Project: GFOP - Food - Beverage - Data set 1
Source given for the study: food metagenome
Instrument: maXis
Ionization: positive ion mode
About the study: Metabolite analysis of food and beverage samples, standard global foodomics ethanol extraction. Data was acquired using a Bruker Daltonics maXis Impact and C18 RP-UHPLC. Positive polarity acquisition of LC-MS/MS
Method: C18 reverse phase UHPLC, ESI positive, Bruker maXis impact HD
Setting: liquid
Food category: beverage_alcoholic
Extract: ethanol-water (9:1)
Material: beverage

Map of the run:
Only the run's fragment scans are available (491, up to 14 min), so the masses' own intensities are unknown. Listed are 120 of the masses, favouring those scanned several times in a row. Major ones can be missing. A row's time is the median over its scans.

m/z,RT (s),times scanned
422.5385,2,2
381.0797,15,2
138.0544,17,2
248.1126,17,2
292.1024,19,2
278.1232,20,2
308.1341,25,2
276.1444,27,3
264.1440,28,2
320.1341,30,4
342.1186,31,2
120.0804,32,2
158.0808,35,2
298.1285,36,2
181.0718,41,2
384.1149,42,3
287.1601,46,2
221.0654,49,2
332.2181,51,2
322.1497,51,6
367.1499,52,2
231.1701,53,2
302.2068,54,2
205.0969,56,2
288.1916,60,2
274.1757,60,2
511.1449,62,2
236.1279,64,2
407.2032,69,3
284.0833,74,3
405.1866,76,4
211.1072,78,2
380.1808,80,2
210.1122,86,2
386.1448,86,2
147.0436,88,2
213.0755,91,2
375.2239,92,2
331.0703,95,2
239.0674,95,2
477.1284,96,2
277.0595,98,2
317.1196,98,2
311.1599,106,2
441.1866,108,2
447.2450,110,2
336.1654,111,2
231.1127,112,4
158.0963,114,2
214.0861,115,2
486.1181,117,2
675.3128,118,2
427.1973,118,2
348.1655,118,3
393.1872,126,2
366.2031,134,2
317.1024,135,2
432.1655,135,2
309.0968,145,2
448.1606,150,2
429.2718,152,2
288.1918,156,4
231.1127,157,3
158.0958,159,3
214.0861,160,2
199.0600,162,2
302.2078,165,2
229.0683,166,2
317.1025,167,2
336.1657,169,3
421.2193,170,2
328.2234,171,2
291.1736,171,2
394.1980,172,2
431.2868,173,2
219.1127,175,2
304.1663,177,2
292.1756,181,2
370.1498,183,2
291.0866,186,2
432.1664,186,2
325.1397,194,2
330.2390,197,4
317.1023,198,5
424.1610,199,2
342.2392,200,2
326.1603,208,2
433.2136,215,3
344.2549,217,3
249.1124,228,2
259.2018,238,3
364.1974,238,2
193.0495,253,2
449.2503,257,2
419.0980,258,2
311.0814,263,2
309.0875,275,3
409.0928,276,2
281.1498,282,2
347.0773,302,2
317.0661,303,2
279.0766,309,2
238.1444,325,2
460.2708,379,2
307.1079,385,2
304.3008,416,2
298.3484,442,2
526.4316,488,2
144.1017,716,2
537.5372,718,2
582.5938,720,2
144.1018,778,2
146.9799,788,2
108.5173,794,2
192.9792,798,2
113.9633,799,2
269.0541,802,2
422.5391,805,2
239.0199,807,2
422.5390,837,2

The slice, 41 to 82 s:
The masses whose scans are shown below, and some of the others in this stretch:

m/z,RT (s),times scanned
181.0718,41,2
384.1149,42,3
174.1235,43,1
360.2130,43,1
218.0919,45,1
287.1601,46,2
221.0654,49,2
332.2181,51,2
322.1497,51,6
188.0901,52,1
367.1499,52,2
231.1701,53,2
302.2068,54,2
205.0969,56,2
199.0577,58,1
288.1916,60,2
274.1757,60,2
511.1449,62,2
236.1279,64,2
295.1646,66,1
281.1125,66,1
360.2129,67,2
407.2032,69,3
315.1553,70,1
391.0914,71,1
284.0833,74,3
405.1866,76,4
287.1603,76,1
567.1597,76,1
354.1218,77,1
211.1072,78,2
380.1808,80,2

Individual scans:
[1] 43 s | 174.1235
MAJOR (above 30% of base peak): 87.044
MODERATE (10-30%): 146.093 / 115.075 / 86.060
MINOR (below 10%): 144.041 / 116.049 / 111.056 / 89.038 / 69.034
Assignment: Ion C7H16N3O2+, likely [M+H]+ of C7H15N3O2; structure open.
Peak formulas, by exact mass:
69.034 C4H5O+
86.060 C4H8NO+ loss of C3H8N2O
87.044 C4H7O2+ loss of C3H9N3
111.056 C5H7N2O+
115.075 C6H11O2+ loss of CH5N3
146.093 C5H12N3O2+ loss of C2H4

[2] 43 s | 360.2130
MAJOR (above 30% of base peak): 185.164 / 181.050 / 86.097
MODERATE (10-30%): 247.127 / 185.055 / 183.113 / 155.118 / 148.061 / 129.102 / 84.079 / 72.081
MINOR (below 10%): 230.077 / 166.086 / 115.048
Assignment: Ion C16H30N3O6+, likely [M+H]+ of C16H29N3O6; structure open.
Peak formulas, by exact mass:
72.081 C4H10N+
86.097 C5H12N+
129.102 C6H13N2O+
148.061 C5H10NO4+
155.118 C8H15N2O+
166.086 C9H12NO2+
181.050 C9H9O4+
183.113 C9H15N2O2+
185.055 C7H9N2O4+
185.164 C10H21N2O+
230.077 C8H12N3O5+
247.127 C10H19N2O5+

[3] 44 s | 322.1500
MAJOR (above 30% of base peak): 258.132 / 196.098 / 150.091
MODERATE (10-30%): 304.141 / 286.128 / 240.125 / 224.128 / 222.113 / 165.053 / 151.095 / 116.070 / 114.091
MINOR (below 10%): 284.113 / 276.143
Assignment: Ion C13H24NO8+, likely [M+H]+ of C13H23NO8; structure open. A better scan would help confirm this.
Peak formulas, by exact mass:
114.091 C6H12NO+
116.070 C5H10NO2+
150.091 C9H12NO+
196.098 C10H14NO3+
222.113 C12H16NO3+
224.128 C12H18NO3+
258.132 C12H20NO5+ loss of CH2O2 + H2O
276.143 C12H22NO6+ loss of CH2O2
286.128 C13H20NO6+ loss of 2 H2O

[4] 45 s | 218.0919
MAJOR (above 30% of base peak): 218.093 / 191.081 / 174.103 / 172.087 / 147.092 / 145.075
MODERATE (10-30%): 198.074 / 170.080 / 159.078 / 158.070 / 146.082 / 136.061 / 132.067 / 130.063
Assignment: Best ion formula, uncertain: C11H12N3O2+. The call may need more than this one scan.
Peak formulas, by exact mass:
145.075 C9H9N2+ loss of C2H3NO2
147.092 C9H11N2+ loss of C2HNO2
172.087 C10H10N3+ loss of CH2O2
174.103 C10H12N3+ loss of CO2
191.081 C10H11N2O2+ loss of HCN
218.093 precursor

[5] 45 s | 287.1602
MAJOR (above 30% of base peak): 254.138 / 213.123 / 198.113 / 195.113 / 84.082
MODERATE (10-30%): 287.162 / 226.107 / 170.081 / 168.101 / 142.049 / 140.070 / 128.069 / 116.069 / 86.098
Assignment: Best ion formula, uncertain: C13H23N2O5+.
Peak formulas, by exact mass:
84.082 C5H10N+
128.069 C6H10NO2+
140.070 C7H10NO2+
142.049 C6H8NO3+
168.101 C9H14NO2+
170.081 C8H12NO3+
195.113 C10H15N2O2+ loss of C3H8O3
198.113 C10H16NO3+ loss of C3H7NO2
213.123 C10H17N2O3+ loss of C3H6O2
226.107 C11H16NO4+ loss of C2H7NO
287.162 precursor

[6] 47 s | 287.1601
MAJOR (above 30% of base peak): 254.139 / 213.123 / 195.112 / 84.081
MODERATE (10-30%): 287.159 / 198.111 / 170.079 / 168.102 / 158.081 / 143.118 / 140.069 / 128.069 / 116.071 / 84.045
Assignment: Best ion formula, uncertain: C13H23N2O5+.
Peak formulas, by exact mass:
84.045 C4H6NO+
84.081 C5H10N+
116.071 C5H10NO2+
143.118 C7H15N2O+
158.081 C7H12NO3+
168.102 C9H14NO2+
195.112 C10H15N2O2+ loss of C3H8O3
198.111 C10H16NO3+ loss of C3H7NO2
213.123 C10H17N2O3+ loss of C3H6O2
287.159 precursor

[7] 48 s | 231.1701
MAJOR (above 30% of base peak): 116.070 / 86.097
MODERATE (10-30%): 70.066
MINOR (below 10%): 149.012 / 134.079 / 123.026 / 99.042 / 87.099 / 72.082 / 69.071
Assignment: Ion C11H23N2O3+, likely [M+H]+ of C11H22N2O3; structure open. Likely class: Carboxylic acids and derivatives. A better scan would help confirm this.
Peak formulas, by exact mass:
86.097 C5H12N+
116.070 C5H10NO2+

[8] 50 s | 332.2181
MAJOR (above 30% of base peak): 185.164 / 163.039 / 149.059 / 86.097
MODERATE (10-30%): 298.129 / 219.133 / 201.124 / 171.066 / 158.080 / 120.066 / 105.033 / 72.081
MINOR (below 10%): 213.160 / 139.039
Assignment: Ion C15H30N3O5+, likely [M+H]+ of C15H29N3O5; structure open.
Candidates for C15H29N3O5 [M+H]+, with the chance of each:
Leu-Val-Thr, CC(C)CC(N)C(=O)NC(C(=O)NC(C(=O)O)C(C)O)C(C)C: 0.30
Leu-Ser-Ile, CCC(C)C(NC(=O)C(CO)NC(=O)C(N)CC(C)C)C(=O)O: 0.05
Ile-Val-Thr, CCC(C)C(N)C(=O)NC(C(=O)NC(C(=O)O)C(C)O)C(C)C: 0.05
none of these: 0.60
Peak formulas, by exact mass:
72.081 C4H10N+
86.097 C5H12N+
105.033 C7H5O+
120.066 C4H10NO3+
139.039 C7H7O3+
149.059 C9H9O2+
163.039 C9H7O3+
171.066 C8H11O4+
185.164 C10H21N2O+
201.124 C9H17N2O3+
213.160 C11H21N2O2+
219.133 C9H19N2O4+

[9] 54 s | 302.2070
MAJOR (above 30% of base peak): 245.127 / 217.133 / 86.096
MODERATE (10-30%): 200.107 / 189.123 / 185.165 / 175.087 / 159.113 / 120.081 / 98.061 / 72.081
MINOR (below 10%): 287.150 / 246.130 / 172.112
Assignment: Best ion formula, uncertain: C14H28N3O4+.
Peak formulas, by exact mass:
72.081 C4H10N+
86.096 C5H12N+
98.061 C5H8NO+
120.081 C8H10N+
159.113 C7H15N2O2+
172.112 C12H14N+
185.165 C10H21N2O+
189.123 C8H17N2O3+
217.133 C13H17N2O+

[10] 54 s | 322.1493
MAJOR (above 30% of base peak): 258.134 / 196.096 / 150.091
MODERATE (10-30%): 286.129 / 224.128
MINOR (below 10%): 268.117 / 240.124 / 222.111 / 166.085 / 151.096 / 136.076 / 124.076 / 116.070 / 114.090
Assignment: Ion C13H24NO8+, likely [M+H]+ of C13H23NO8; structure open.
Peak formulas, by exact mass:
114.090 C6H12NO+
116.070 C5H10NO2+
124.076 C7H10NO+
136.076 C8H10NO+
150.091 C9H12NO+
196.096 C10H14NO3+
222.111 C12H16NO3+
224.128 C12H18NO3+
240.124 C12H18NO4+
258.134 C12H20NO5+ loss of CH2O2 + H2O
268.117 C13H18NO5+ loss of 3 H2O
286.129 C13H20NO6+ loss of 2 H2O

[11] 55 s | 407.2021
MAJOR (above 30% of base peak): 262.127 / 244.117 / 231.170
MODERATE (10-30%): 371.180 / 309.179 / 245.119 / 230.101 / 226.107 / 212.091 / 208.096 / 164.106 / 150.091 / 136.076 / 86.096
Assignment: Ion C17H31N2O9+, likely [M+H]+ of C17H30N2O9; structure open. Likely class: Carboxylic acids and derivatives.
Peak formulas, by exact mass:
86.096 C5H12N+
136.076 C8H10NO+
150.091 C9H12NO+
164.106 C10H14NO+
208.096 C11H14NO3+
212.091 C10H14NO4+
226.107 C11H16NO4+
230.101 C10H16NO5+
231.170 C11H23N2O3+
244.117 C11H18NO5+
262.127 C11H20NO6+
309.179 C16H25N2O4+
371.180 C17H27N2O7+ loss of 2 H2O

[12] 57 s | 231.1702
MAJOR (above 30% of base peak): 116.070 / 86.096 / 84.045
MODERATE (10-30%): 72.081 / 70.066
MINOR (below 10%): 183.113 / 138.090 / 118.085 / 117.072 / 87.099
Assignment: The ion is C11H23N2O3+. Likely class: Carboxylic acids and derivatives.
Peak formulas, by exact mass:
70.066 C4H8N+
72.081 C4H10N+
84.045 C4H6NO+
86.096 C5H12N+
116.070 C5H10NO2+
118.085 C5H12NO2+
138.090 C8H12NO+
183.113 C9H15N2O2+

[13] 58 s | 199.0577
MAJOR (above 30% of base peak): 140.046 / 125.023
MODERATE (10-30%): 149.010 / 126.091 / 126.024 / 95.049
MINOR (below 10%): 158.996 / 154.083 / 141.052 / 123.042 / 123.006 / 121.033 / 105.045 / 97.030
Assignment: Best ion formula, uncertain: C7H12NaO5+.
Candidates for C7H12O5 [M+Na]+, with the chance of each:
methyl 4,4-dimethoxy-3-oxobutanoate, COC(=O)CC(=O)C(OC)OC: 0.17
none of these: 0.83
Peak formulas, by exact mass:
95.049 C6H7O+
123.042 C5H8NaO2+ loss of C2H4O3
125.023 C6H5O3+
140.046 C7H8O3+•

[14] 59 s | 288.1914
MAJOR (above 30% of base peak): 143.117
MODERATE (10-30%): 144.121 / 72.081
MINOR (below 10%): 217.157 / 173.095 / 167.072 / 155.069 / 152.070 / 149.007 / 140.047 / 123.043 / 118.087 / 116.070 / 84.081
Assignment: Tentatively Ala-Val-Val, CC(N)C(=O)NC(C(=O)NC(C(=O)O)C(C)C)C(C)C or a related isomer (C13H25N3O4, [M+H]+).
Peak formulas, by exact mass:
72.081 C4H10N+
84.081 C5H10N+
116.070 C5H10NO2+
118.087 C5H12NO2+
123.043 C7H7O2+
143.117 C7H15N2O+
152.070 C8H10NO2+
155.069 C8H11O3+

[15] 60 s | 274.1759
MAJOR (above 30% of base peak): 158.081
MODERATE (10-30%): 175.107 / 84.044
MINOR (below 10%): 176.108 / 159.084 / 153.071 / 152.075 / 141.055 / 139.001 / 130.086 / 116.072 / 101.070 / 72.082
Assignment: Ion C12H24N3O4+, likely [M+H]+ of C12H23N3O4; structure open. Likely class: Carboxylic acids and derivatives.
Candidates for C12H23N3O4 [M+H]+, with the chance of each:
CCNC(=O)CCC(NC(=O)C(N)C(C)C)C(=O)O: 0.16
CCOC(=O)C(CCC(N)=O)NC(=O)C(N)C(C)C (in silico): 0.05
none of these: 0.79
Peak formulas, by exact mass:
72.082 C4H10N+
84.044 C4H6NO+
130.086 C6H12NO2+
158.081 C7H12NO3+
175.107 C7H15N2O3+ loss of C5H9NO

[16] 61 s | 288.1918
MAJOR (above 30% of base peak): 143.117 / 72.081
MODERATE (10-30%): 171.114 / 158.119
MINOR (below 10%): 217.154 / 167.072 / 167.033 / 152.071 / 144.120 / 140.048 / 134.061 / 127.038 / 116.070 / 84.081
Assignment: Tentatively Ala-Val-Val, CC(N)C(=O)NC(C(=O)NC(C(=O)O)C(C)C)C(C)C or a related isomer (C13H25N3O4, [M+H]+).
Peak formulas, by exact mass:
72.081 C4H10N+
84.081 C5H10N+
116.070 C5H10NO2+
134.061 C8H8NO+
143.117 C7H15N2O+
152.071 C8H10NO2+
217.154 C10H21N2O3+ loss of C3H5NO

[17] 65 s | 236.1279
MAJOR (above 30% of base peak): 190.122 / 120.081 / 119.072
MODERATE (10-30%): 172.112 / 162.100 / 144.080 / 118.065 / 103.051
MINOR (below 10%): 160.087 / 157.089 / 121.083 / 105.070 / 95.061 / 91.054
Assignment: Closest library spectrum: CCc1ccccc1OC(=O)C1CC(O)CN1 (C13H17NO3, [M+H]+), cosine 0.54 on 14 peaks; too weak to name it. Tentative formulas, best first: C13H18NO3+ 0.88. The first would be C13H17NO3 as [M+H]+. If C13H18NO3+: fragment formulas: 190.122 C12H16NO+, 172.112 C12H14N+, 144.080 C10H10N+, 120.081 C8H10N+, 118.065 C8H8N+, 105.070 C8H9+, 91.054 C7H7+. Losses from the precursor: CH2O2 to 190.122, CH2O2 + H2O to 172.112.

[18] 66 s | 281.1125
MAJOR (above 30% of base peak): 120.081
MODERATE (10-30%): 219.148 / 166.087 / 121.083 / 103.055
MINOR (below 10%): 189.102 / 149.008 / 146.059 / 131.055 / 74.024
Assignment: [M+H]+ of C13H16N2O5; best candidate, uncertain: beta-aspartyl-phenylalanine, NC(CC(=O)NC(Cc1ccccc1)C(=O)O)C(=O)O.
Candidates for C13H16N2O5 [M+H]+, with the chance of each:
beta-aspartyl-phenylalanine, NC(CC(=O)NC(Cc1ccccc1)C(=O)O)C(=O)O: 0.52
Asp-Phe, NC(CC(=O)O)C(=O)NC(Cc1ccccc1)C(=O)O: 0.06
none of these: 0.42
Peak formulas, by exact mass:
74.024 C2H4NO2+
103.055 C8H7+
120.081 C8H10N+
146.059 C9H8NO+
166.087 C9H12NO2+

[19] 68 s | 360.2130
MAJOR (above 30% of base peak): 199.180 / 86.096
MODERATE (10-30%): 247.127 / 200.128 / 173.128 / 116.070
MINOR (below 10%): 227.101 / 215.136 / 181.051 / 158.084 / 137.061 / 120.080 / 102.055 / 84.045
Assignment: Best ion formula, uncertain: C16H30N3O6+.
Candidates for C16H29N3O6 [M+H]+, with the chance of each:
Leu-Leu-Asp, CC(C)CC(N)C(=O)NC(CC(C)C)C(=O)NC(CC(=O)O)C(=O)O: 0.14
Leu-Asp-Leu, CC(C)CC(N)C(=O)NC(CC(=O)O)C(=O)NC(CC(C)C)C(=O)O: 0.10
Ile-Ile-Asp, CCC(C)C(N)C(=O)NC(C(=O)NC(CC(=O)O)C(=O)O)C(C)CC: 0.08
Leu-Ile-Asp, CCC(C)C(NC(=O)C(N)CC(C)C)C(=O)NC(CC(=O)O)C(=O)O: 0.07
Ile-Leu-Asp, CCC(C)C(N)C(=O)NC(CC(C)C)C(=O)NC(CC(=O)O)C(=O)O: 0.05
none of these: 0.56
Peak formulas, by exact mass:
84.045 C4H6NO+
86.096 C5H12N+
116.070 C5H10NO2+
120.080 C8H10N+
173.128 C8H17N2O2+
199.180 C11H23N2O+
200.128 C10H18NO3+
227.101 C10H15N2O4+

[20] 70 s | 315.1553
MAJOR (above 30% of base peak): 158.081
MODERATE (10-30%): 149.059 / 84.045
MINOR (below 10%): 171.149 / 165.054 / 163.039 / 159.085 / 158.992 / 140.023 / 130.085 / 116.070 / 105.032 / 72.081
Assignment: Best ion formula, uncertain: C14H23N2O6+.
Peak formulas, by exact mass:
84.045 C4H6NO+
116.070 C5H10NO2+
130.085 C6H12NO2+
149.059 C9H9O2+
158.081 C7H12NO3+
163.039 C9H7O3+
165.054 C9H9O3+
171.149 C9H19N2O+

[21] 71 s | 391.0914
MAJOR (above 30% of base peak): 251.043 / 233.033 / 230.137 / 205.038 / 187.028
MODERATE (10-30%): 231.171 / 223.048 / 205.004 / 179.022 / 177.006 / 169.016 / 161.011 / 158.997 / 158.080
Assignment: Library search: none. Tentative formulas, best first: C13H19N4O8S+ 0.13.

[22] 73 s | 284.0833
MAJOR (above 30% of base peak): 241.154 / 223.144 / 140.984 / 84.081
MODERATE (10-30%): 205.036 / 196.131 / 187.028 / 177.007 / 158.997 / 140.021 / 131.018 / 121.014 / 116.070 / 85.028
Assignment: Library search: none. Formula: undetermined. Small ions: 116.070 C5H10NO2+, 85.028 C4H5O2+, 84.081 C5H10N+.

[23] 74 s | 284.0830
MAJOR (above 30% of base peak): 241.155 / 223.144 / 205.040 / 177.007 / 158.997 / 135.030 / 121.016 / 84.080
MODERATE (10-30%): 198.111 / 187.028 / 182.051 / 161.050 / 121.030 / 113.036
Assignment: Likely calcium adduct ion: CaC8H22NO5S+.

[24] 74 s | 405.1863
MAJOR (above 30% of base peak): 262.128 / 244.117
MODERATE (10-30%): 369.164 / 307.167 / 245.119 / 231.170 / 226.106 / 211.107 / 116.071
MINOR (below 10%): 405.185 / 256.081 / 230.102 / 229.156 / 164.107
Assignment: Ion C17H29N2O9+, likely [M+H]+ of C17H28N2O9; structure open. Likely class: Carboxylic acids and derivatives.
Peak formulas, by exact mass:
116.071 C5H10NO2+
164.107 C10H14NO+
211.107 C10H15N2O3+
226.106 C11H16NO4+
229.156 C11H21N2O3+
230.102 C10H16NO5+
231.170 C11H23N2O3+
244.117 C11H18NO5+
256.081 C11H14NO6+
262.128 C11H20NO6+
307.167 C16H23N2O4+
369.164 C17H25N2O7+ loss of 2 H2O
405.185 precursor

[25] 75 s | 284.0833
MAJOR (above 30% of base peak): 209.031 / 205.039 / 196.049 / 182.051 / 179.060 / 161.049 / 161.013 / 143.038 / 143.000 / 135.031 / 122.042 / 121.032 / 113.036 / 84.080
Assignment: Likely calcium adduct ion: CaC8H22NO5S+.

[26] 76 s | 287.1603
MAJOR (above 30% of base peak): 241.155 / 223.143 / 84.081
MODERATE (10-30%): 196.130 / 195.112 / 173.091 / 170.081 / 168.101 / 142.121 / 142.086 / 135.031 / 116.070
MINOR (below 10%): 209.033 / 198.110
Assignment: Best ion formula, uncertain: C13H23N2O5+. Likely class: Carboxylic acids and derivatives.
Peak formulas, by exact mass:
84.081 C5H10N+
116.070 C5H10NO2+
135.031 C7H5NO2+•
142.086 C7H12NO2+
168.101 C9H14NO2+
170.081 C8H12NO3+
173.091 C7H13N2O3+
195.112 C10H15N2O2+ loss of C3H8O3
223.143 C12H19N2O2+ loss of CH2O2 + H2O
241.155 C12H21N2O3+ loss of CH2O2

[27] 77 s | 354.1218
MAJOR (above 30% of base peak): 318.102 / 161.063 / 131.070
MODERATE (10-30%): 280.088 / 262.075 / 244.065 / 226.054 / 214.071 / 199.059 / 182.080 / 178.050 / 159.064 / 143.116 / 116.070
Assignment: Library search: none. Formula: undetermined. Losses from the precursor: 2 H2O to 318.102. Small ions: 116.070 C5H10NO2+.

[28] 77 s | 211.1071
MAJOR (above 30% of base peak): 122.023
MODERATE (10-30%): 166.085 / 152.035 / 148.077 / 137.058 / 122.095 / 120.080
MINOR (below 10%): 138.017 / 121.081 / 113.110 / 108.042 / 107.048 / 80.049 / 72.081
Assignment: Ion C10H15N2O3+, likely [M+H]+ of C10H14N2O3; structure open.
Peak formulas, by exact mass:
72.081 C4H10N+
80.049 C5H6N+
107.048 C7H7O+
120.080 C8H10N+ loss of C2H5NO3
122.023 C6H4NO2+ loss of C4H11NO
152.035 C7H6NO3+ loss of C3H9N

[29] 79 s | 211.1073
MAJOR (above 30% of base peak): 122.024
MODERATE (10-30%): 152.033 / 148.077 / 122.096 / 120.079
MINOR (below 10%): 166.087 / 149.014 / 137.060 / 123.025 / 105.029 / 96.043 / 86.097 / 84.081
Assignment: Ion C10H15N2O3+, likely [M+H]+ of C10H14N2O3; structure open.
Peak formulas, by exact mass:
84.081 C5H10N+
86.097 C5H12N+
105.029 C2H5N2O3+
122.024 C6H4NO2+ loss of C4H11NO
122.096 C8H12N+ loss of C2H3NO3
137.060 C8H9O2+ loss of C2H6N2O

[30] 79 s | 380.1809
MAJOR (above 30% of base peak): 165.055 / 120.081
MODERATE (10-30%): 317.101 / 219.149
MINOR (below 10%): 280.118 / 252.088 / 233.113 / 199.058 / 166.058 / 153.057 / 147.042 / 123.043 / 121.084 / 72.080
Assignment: Ion C18H26N3O6+, likely [M+H]+ of C18H25N3O6; structure open.
Candidates for C18H25N3O6 [M+H]+, with the chance of each:
Phe-Val-Asp, CC(C)C(NC(=O)C(N)Cc1ccccc1)C(=O)NC(CC(=O)O)C(=O)O: 0.49
Phe-Asp-Val, CC(C)C(NC(=O)C(CC(=O)O)NC(=O)C(N)Cc1ccccc1)C(=O)O: 0.05
none of these: 0.46
Peak formulas, by exact mass:
72.080 C4H10N+
120.081 C8H10N+
123.043 C7H7O2+
165.055 C9H9O3+
219.149 C13H19N2O+
280.118 C14H18NO5+

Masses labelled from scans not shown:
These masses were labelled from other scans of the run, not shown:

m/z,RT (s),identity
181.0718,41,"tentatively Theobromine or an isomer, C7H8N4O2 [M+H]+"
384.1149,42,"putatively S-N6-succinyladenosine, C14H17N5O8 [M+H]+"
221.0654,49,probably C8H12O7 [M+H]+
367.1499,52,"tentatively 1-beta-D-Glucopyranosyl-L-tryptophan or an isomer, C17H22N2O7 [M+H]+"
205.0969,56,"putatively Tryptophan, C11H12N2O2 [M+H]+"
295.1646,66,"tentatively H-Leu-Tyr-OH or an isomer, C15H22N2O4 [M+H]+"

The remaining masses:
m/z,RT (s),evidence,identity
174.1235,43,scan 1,probably C7H15N3O2 [M+H]+
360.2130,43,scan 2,probably C16H29N3O6 [M+H]+
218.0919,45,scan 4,tentatively C11H12N3O2+
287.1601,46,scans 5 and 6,tentatively C13H23N2O5+
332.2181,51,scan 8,probably C15H29N3O5 [M+H]+
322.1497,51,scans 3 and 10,probably C13H23NO8 [M+H]+
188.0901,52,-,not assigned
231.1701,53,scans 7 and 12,probably C11H22N2O3 [M+H]+
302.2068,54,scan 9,tentatively C14H28N3O4+
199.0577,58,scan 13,tentatively C7H12NaO5+
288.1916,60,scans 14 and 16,"tentatively Ala-Val-Val or an isomer, C13H25N3O4 [M+H]+"
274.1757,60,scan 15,probably C12H23N3O4 [M+H]+
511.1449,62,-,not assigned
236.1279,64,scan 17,not assigned
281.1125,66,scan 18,"tentatively beta-aspartyl-phenylalanine, C13H16N2O5 [M+H]+"
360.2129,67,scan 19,tentatively C16H30N3O6+
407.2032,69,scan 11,probably C17H30N2O9 [M+H]+
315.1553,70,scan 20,tentatively C14H23N2O6+
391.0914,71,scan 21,not assigned
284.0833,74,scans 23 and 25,probably a calcium adduct ion
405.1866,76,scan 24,probably C17H28N2O9 [M+H]+
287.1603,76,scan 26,tentatively C13H23N2O5+
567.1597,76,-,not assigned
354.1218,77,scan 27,not assigned
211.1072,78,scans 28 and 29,probably C10H14N2O3 [M+H]+
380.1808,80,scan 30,probably C18H25N3O6 [M+H]+